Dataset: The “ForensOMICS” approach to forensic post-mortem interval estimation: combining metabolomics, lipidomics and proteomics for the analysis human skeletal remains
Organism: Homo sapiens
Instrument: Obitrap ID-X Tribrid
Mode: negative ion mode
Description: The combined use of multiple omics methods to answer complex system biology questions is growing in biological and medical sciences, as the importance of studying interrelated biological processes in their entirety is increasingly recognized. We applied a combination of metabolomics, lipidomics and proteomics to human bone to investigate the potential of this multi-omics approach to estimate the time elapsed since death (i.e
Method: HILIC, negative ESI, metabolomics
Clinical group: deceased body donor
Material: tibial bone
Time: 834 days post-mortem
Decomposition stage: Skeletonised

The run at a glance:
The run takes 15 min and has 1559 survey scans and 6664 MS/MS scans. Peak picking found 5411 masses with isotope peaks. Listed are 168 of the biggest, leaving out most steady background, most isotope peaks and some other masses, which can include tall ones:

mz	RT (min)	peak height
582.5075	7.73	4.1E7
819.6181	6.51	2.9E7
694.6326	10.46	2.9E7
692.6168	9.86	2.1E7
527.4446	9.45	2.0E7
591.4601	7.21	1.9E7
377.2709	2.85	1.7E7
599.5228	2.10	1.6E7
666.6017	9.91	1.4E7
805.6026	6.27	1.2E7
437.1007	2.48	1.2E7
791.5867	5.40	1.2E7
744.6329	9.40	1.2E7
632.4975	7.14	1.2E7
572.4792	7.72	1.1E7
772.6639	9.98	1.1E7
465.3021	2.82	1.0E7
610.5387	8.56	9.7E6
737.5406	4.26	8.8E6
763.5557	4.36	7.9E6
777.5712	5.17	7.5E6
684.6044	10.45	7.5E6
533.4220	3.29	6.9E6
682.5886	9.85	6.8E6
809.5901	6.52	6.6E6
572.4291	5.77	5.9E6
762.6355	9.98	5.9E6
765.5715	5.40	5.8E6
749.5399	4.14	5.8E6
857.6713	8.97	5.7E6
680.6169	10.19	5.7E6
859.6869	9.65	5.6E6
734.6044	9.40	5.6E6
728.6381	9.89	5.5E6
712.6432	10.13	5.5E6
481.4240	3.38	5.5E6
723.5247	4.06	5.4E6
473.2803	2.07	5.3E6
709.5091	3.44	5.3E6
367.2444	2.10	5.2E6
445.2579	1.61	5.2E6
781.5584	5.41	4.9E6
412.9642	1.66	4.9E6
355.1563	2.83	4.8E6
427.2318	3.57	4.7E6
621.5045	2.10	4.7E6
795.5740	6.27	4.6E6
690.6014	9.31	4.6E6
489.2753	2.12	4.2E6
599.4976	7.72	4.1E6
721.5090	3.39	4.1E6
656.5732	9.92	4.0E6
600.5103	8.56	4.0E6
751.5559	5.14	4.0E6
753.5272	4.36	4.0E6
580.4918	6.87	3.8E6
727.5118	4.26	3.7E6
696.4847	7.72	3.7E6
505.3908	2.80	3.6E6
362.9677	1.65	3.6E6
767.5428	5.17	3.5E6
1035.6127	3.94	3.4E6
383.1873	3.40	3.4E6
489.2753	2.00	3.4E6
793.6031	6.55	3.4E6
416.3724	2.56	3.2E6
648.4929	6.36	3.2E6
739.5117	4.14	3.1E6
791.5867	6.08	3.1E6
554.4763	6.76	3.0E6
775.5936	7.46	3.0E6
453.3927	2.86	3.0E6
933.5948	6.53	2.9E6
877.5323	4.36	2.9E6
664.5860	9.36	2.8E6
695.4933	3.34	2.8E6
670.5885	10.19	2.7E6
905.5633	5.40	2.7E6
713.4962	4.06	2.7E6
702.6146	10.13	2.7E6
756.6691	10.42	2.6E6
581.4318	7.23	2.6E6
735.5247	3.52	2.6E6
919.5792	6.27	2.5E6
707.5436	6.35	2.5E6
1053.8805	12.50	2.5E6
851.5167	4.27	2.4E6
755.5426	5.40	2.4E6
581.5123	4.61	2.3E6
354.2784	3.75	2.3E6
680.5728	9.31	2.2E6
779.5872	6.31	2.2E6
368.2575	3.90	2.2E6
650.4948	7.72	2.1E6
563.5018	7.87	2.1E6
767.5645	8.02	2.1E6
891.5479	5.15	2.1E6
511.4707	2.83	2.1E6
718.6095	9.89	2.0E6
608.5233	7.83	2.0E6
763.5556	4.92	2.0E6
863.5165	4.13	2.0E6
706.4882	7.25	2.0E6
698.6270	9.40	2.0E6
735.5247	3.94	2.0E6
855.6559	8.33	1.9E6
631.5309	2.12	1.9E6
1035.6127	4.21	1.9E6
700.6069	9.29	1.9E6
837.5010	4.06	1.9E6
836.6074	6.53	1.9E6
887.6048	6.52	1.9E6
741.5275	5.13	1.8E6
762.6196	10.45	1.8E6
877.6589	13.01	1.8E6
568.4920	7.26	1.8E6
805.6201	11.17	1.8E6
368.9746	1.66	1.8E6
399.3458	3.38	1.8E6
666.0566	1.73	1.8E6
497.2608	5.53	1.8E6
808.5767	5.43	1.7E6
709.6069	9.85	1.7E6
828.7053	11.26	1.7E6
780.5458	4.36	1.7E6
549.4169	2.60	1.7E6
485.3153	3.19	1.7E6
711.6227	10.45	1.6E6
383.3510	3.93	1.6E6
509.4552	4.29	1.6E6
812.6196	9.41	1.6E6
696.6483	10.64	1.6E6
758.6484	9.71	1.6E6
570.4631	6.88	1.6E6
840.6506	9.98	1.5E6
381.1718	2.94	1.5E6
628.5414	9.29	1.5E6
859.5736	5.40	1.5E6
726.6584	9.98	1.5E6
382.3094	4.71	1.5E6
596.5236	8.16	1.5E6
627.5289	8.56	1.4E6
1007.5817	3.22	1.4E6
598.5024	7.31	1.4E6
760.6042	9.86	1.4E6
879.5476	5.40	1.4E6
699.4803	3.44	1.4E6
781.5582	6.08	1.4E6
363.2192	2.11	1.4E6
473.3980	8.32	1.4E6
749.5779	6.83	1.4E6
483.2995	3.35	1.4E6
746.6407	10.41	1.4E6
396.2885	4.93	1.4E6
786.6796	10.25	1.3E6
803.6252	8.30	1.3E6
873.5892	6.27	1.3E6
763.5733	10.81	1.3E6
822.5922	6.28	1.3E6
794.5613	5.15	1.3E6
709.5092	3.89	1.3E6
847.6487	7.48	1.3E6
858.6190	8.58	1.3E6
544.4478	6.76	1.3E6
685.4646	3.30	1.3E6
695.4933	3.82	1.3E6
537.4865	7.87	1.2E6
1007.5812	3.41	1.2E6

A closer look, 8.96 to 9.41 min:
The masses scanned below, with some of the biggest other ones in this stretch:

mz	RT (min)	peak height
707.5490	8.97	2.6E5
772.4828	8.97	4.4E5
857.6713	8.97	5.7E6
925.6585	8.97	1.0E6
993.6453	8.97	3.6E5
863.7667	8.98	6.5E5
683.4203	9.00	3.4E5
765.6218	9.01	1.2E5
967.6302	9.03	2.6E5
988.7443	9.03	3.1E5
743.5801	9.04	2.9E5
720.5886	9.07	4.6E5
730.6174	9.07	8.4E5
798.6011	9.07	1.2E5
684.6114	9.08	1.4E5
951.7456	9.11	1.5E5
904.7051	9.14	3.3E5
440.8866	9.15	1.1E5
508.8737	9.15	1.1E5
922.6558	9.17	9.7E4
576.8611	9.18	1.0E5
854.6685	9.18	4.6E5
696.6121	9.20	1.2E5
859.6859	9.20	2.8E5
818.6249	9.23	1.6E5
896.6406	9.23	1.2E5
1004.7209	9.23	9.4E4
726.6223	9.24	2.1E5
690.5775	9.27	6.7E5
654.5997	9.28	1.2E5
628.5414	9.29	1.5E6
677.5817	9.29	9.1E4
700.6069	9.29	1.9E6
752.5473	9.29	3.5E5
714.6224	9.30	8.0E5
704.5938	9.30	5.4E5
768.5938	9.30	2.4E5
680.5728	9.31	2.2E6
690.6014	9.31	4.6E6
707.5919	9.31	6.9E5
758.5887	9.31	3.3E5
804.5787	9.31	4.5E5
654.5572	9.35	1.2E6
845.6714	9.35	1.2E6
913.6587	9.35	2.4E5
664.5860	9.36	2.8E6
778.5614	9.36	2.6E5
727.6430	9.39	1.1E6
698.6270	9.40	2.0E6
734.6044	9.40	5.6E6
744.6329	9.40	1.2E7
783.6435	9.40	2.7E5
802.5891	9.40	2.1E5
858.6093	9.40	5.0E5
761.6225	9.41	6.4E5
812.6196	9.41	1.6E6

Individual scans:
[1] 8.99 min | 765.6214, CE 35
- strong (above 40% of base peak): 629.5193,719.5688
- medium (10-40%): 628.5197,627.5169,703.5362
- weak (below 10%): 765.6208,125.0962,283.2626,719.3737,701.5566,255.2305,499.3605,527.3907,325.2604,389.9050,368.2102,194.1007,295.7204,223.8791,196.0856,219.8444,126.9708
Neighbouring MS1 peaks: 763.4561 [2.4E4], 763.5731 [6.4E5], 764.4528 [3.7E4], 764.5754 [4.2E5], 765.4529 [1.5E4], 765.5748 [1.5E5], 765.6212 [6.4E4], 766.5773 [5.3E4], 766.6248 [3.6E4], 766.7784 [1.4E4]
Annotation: Best ion formula, uncertain: C46H85O8-. Some main peaks are unassigned, so the spectrum may be mixed. The spectrum may be mixed.

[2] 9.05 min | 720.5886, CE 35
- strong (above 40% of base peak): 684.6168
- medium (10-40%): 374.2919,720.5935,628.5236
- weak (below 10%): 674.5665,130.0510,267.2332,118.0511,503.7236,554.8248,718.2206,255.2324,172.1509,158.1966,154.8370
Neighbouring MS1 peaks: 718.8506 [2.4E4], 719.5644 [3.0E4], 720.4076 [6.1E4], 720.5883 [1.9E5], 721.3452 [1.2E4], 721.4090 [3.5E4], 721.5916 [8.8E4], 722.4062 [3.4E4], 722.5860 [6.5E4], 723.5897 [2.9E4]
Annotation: Tentatively the lipid Cer 41:0;O5 (C41H83NO6, [M+Cl]-).
Peaks:
720.5935 C41H83ClNO6- precursor
684.6168 C41H82NO6- (HCl lost)
374.2919 C20H40NO5-
267.2332 C17H31O2-
130.0510 C5H8NO3-
118.0511 C4H8NO3-

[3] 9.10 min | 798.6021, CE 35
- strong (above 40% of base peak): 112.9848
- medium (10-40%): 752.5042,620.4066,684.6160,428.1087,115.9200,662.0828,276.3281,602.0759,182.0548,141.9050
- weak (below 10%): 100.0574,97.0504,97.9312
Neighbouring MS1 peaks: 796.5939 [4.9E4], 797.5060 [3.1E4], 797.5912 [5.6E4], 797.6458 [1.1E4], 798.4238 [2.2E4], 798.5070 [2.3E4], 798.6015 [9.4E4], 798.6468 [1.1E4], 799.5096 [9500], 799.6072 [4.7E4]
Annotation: Best ion formula, uncertain: C43H83F3NO8-. This ion alone may not settle the call.
Peaks:
684.6160 C41H82NO6-
112.9848 C2F3O2-
100.0574 C5H7FN-

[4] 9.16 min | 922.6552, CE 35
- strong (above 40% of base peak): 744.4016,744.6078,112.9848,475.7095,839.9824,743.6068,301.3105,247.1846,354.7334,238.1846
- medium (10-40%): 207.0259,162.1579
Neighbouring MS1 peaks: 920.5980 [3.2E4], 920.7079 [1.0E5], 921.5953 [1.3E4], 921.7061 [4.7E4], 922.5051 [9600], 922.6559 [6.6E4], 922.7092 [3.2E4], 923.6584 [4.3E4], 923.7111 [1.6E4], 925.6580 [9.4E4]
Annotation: Best ion formula, uncertain: C52H93NO10P-. This scan alone may not settle the call. Some main peaks are unassigned, so the spectrum may be mixed.

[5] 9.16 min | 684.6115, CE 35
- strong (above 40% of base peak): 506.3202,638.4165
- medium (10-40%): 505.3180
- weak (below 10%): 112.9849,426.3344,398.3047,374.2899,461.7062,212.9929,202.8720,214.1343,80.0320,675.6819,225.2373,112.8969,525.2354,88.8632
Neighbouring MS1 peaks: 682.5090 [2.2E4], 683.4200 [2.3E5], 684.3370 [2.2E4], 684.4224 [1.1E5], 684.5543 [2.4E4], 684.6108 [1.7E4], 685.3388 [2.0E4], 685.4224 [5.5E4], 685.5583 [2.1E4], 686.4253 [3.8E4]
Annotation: Elutes with scan 2, and together they fit one molecule, C41H83NO6, as [M+Cl]- there and [M-H]- here. That would make the ion C41H82NO6-.

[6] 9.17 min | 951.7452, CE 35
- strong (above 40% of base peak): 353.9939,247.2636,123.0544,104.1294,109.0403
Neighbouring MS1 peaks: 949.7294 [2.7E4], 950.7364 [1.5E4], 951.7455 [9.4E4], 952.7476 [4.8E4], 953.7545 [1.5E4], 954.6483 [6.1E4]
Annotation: Best ion formula, uncertain: C56H101O11-. What was isolated is the M+2 isotope of that ion.

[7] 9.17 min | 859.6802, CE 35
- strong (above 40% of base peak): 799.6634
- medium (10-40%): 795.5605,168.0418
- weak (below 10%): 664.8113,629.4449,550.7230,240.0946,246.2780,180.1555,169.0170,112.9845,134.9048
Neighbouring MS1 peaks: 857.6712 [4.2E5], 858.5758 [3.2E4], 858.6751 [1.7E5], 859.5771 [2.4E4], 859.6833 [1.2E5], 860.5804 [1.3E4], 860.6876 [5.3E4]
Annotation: Probably SM 42:1;O2, C47H95N2O6P, as [M+HCOO]-.
Peaks:
799.6634 C46H92N2O6P- (C2H4O2 lost)
168.0418 C4H11NO4P-

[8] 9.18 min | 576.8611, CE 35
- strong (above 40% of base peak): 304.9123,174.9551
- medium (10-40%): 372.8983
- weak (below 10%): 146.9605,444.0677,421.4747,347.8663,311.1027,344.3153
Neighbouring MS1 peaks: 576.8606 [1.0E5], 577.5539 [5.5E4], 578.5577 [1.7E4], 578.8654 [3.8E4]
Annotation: Likely inorganic or metal-containing ion.

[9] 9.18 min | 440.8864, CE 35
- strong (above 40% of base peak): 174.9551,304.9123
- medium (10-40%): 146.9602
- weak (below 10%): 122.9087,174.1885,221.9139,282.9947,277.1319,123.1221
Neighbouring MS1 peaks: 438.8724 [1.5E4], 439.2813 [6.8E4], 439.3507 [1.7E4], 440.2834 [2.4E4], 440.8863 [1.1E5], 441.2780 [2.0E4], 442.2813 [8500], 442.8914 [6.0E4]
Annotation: Likely inorganic or metal-containing ion. This scan alone may not settle the call.

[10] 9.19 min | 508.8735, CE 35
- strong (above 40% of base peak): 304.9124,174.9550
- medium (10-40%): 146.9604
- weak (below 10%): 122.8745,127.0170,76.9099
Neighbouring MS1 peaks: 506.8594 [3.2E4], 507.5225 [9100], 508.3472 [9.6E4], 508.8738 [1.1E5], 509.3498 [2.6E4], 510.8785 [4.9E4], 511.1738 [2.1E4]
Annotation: Likely inorganic or metal-containing ion. The spectrum may be mixed.

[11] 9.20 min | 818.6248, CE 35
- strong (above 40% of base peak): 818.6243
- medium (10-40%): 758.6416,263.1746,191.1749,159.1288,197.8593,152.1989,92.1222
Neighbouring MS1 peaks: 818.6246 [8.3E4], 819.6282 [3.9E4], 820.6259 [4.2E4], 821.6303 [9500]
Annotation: Tentatively the lipid PE O-39:1 (C44H88NO7P, [M+HCOO]-). This scan alone may not settle the call.
Peaks:
818.6243 C45H89NO9P- precursor
263.1746 C13H28O3P-

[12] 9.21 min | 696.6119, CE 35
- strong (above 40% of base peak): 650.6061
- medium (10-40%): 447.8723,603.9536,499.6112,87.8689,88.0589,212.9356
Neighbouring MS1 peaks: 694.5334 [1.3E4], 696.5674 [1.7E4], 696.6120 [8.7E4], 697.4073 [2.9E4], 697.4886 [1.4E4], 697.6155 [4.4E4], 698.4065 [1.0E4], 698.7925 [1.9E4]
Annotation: Best ion formula, uncertain: C42H82NO6-.
Peaks:
650.6061 C41H80NO4- (CH2O2 lost)

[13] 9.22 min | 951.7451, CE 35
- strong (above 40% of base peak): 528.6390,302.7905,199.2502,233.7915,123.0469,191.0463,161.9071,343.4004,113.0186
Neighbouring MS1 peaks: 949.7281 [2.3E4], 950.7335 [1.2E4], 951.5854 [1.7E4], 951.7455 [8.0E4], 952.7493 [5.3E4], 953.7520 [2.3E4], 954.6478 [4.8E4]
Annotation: Best ion formula, uncertain: C56H101O11-. What was isolated is the M+2 isotope of that ion.

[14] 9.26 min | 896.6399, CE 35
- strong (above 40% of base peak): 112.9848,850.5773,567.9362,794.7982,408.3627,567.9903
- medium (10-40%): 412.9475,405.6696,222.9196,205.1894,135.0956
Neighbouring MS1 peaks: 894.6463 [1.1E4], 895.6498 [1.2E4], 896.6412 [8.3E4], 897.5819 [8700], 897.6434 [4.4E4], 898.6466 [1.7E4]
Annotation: Best ion formula, uncertain: C48H91NNaO12-. This ion alone may not settle the call. Some main peaks are unassigned, so the spectrum may be mixed.

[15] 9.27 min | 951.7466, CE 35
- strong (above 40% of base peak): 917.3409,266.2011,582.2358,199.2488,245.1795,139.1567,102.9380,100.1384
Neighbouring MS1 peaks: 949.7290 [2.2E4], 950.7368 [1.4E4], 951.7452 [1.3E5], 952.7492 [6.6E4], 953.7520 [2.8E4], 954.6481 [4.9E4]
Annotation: Best ion formula, uncertain: C56H101O11-. What was isolated is the M+2 isotope of that ion.

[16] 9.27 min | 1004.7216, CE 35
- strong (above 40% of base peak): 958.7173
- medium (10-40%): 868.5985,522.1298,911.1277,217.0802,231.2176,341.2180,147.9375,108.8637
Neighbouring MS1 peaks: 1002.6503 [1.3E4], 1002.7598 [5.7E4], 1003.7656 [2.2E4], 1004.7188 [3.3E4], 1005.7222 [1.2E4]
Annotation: Best ion formula, uncertain: C54H102NO15-. This scan alone may not settle the call.
Peaks:
958.7173 C53H100NO13- (CH2O2 lost)
868.5985 C44H86NO15-
341.2180 C15H33O8-

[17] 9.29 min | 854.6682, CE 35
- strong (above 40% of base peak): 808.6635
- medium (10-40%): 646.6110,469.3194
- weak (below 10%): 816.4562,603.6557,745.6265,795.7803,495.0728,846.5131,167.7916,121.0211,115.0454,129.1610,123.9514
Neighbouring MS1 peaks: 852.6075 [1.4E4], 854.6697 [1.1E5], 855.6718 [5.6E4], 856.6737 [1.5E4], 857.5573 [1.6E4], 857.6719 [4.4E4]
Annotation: Best ion formula, uncertain: C49H92NO10-. This scan alone may not settle the call.
Peaks:
808.6635 C48H90NO8- (CH2O2 lost)
745.6265 C47H85O6-
646.6110 C42H80NO3-

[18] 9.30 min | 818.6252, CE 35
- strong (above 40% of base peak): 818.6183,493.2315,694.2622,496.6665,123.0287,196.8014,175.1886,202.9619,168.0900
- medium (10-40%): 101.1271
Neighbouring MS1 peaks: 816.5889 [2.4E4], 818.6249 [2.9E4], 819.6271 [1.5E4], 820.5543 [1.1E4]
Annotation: Composition C45H89NO9P-; not identified further. This scan alone may not settle the call. Some main peaks are unassigned, so the spectrum may be mixed.

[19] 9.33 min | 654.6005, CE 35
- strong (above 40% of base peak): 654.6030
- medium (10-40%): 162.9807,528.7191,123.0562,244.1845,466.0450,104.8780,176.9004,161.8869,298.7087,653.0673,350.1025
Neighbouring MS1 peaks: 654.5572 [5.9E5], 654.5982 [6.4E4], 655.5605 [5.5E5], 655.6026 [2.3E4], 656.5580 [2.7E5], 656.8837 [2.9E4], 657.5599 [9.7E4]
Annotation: Composition C40H80NO5-; not identified further. This scan alone may not settle the call. Some main peaks are unassigned, so the spectrum may be mixed. The spectrum may be mixed.

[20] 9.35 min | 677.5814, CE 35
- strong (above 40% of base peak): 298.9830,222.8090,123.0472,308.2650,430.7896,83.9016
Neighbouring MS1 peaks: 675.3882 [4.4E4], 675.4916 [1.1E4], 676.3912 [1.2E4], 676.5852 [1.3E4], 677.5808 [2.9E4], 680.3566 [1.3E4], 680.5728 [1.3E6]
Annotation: Likely inorganic or metal-containing ion.

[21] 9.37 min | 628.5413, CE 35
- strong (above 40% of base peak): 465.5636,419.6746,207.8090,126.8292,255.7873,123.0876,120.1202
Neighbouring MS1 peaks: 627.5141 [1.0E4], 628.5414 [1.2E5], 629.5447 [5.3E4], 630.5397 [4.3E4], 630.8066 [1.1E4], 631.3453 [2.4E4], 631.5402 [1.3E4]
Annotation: Likely inorganic or metal-containing ion.

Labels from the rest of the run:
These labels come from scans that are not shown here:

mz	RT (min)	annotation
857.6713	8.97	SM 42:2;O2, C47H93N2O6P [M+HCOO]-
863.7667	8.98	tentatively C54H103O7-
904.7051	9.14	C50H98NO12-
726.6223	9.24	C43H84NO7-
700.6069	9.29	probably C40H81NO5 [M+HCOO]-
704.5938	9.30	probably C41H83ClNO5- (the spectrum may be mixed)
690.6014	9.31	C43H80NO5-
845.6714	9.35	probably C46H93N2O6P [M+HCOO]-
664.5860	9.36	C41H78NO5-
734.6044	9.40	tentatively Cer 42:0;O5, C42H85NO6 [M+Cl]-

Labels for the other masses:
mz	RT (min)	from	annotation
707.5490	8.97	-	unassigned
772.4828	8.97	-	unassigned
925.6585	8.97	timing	probably [M+HCOO+HCOONa]- of the molecule that gives 857.6713 (SM 42:2;O2)
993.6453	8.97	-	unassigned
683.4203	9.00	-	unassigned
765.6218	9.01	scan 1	tentatively C46H85O8- (the spectrum may be mixed)
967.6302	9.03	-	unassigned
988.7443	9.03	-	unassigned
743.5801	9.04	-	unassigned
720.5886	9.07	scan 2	tentatively Cer 41:0;O5, C41H83NO6 [M+Cl]-
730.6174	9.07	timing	probably [M+HCOO]- of the molecule that gives 720.5886 (tentatively Cer 41:0;O5)
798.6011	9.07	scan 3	tentatively C43H83F3NO8-
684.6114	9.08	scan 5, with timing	probably [M-H]- of the molecule that gives 720.5886 (tentatively Cer 41:0;O5)
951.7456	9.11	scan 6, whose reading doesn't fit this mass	unassigned
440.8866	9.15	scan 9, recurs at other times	probably an inorganic or metal-containing ion (perhaps background, or a peak's tail)
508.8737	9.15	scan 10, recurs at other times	probably an inorganic or metal-containing ion (perhaps background, or a peak's tail)
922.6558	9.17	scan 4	tentatively C52H93NO10P- (the spectrum may be mixed)
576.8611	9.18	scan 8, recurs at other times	probably an inorganic or metal-containing ion (perhaps background, or a peak's tail)
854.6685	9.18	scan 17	tentatively C49H92NO10-
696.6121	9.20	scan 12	tentatively C42H82NO6-
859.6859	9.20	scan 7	likely SM 42:1;O2, C47H95N2O6P [M+HCOO]-
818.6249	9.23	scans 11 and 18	tentatively PE O-39:1, C44H88NO7P [M+HCOO]-
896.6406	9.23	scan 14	tentatively C48H91NNaO12- (the spectrum may be mixed)
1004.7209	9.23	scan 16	tentatively C54H102NO15-
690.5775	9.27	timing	probably [M+Cl]- of the molecule that gives 700.6069 (C40H81NO5)
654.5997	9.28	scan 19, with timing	probably [M-H]- of the molecule that gives 700.6069 (C40H81NO5)
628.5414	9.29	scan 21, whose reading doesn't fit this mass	unassigned
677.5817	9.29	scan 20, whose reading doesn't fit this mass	unassigned
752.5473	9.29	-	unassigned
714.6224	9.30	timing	probably [M+HCOO]- of the molecule that gives 704.5938 (C41H83NO5)
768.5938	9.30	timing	probably [M+HCOO+HCOONa]- of the molecule that gives 700.6069 (C40H81NO5)
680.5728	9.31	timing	probably [M+Cl]- of the molecule that gives 690.6014 (C42H79NO3)
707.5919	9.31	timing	probably [M+NO3]- of the molecule that gives 690.6014 (C42H79NO3)
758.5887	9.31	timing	probably [M+HCOO+HCOONa]- of the molecule that gives 690.6014 (C42H79NO3)
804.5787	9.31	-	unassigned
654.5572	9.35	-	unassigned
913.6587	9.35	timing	probably [M+HCOO+HCOONa]- of the molecule that gives 845.6714 (C46H93N2O6P)
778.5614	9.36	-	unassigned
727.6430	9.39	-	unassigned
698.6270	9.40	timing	probably [M-H]- of the molecule that gives 734.6044 (tentatively Cer 42:0;O5)
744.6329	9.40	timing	probably [M+HCOO]- of the molecule that gives 734.6044 (tentatively Cer 42:0;O5)
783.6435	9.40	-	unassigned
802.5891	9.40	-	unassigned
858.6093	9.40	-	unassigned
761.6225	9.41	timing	probably [M+NO3]- of the molecule that gives 734.6044 (tentatively Cer 42:0;O5)
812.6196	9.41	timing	probably [M+CF3COO]- of the molecule that gives 734.6044 (tentatively Cer 42:0;O5)

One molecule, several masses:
- At 8.97 min, 2 masses probably come from one molecule, SM 42:2;O2 (C47H93N2O6P): 857.6713 [M+HCOO]- and 925.6585 [M+HCOO+HCOONa]-.
- At 9.07 min, 3 masses probably come from one molecule, tentatively Cer 41:0;O5 (C41H83NO6): 720.5886 [M+Cl]-, 684.6114 [M-H]- and 730.6174 [M+HCOO]-.
- At 9.29 min, 4 masses probably come from one molecule, C40H81NO5: 700.6069 [M+HCOO]-, 654.5997 [M-H]-, 690.5775 [M+Cl]- and 768.5938 [M+HCOO+HCOONa]-.
- At 9.30 min, 2 masses probably come from one molecule, C41H83NO5: 704.5938 [M+Cl]- and 714.6224 [M+HCOO]-.
- At 9.31 min, 4 masses probably come from one molecule, C42H79NO3: 690.6014 [M+HCOO]-, 680.5728 [M+Cl]-, 707.5919 [M+NO3]- and 758.5887 [M+HCOO+HCOONa]-.
- At 9.35 min, 2 masses probably come from one molecule, C46H93N2O6P: 845.6714 [M+HCOO]- and 913.6587 [M+HCOO+HCOONa]-.
- At 9.40 min, 5 masses probably come from one molecule, tentatively Cer 42:0;O5 (C42H85NO6): 734.6044 [M+Cl]-, 698.6270 [M-H]-, 744.6329 [M+HCOO]-, 761.6225 [M+NO3]- and 812.6196 [M+CF3COO]-.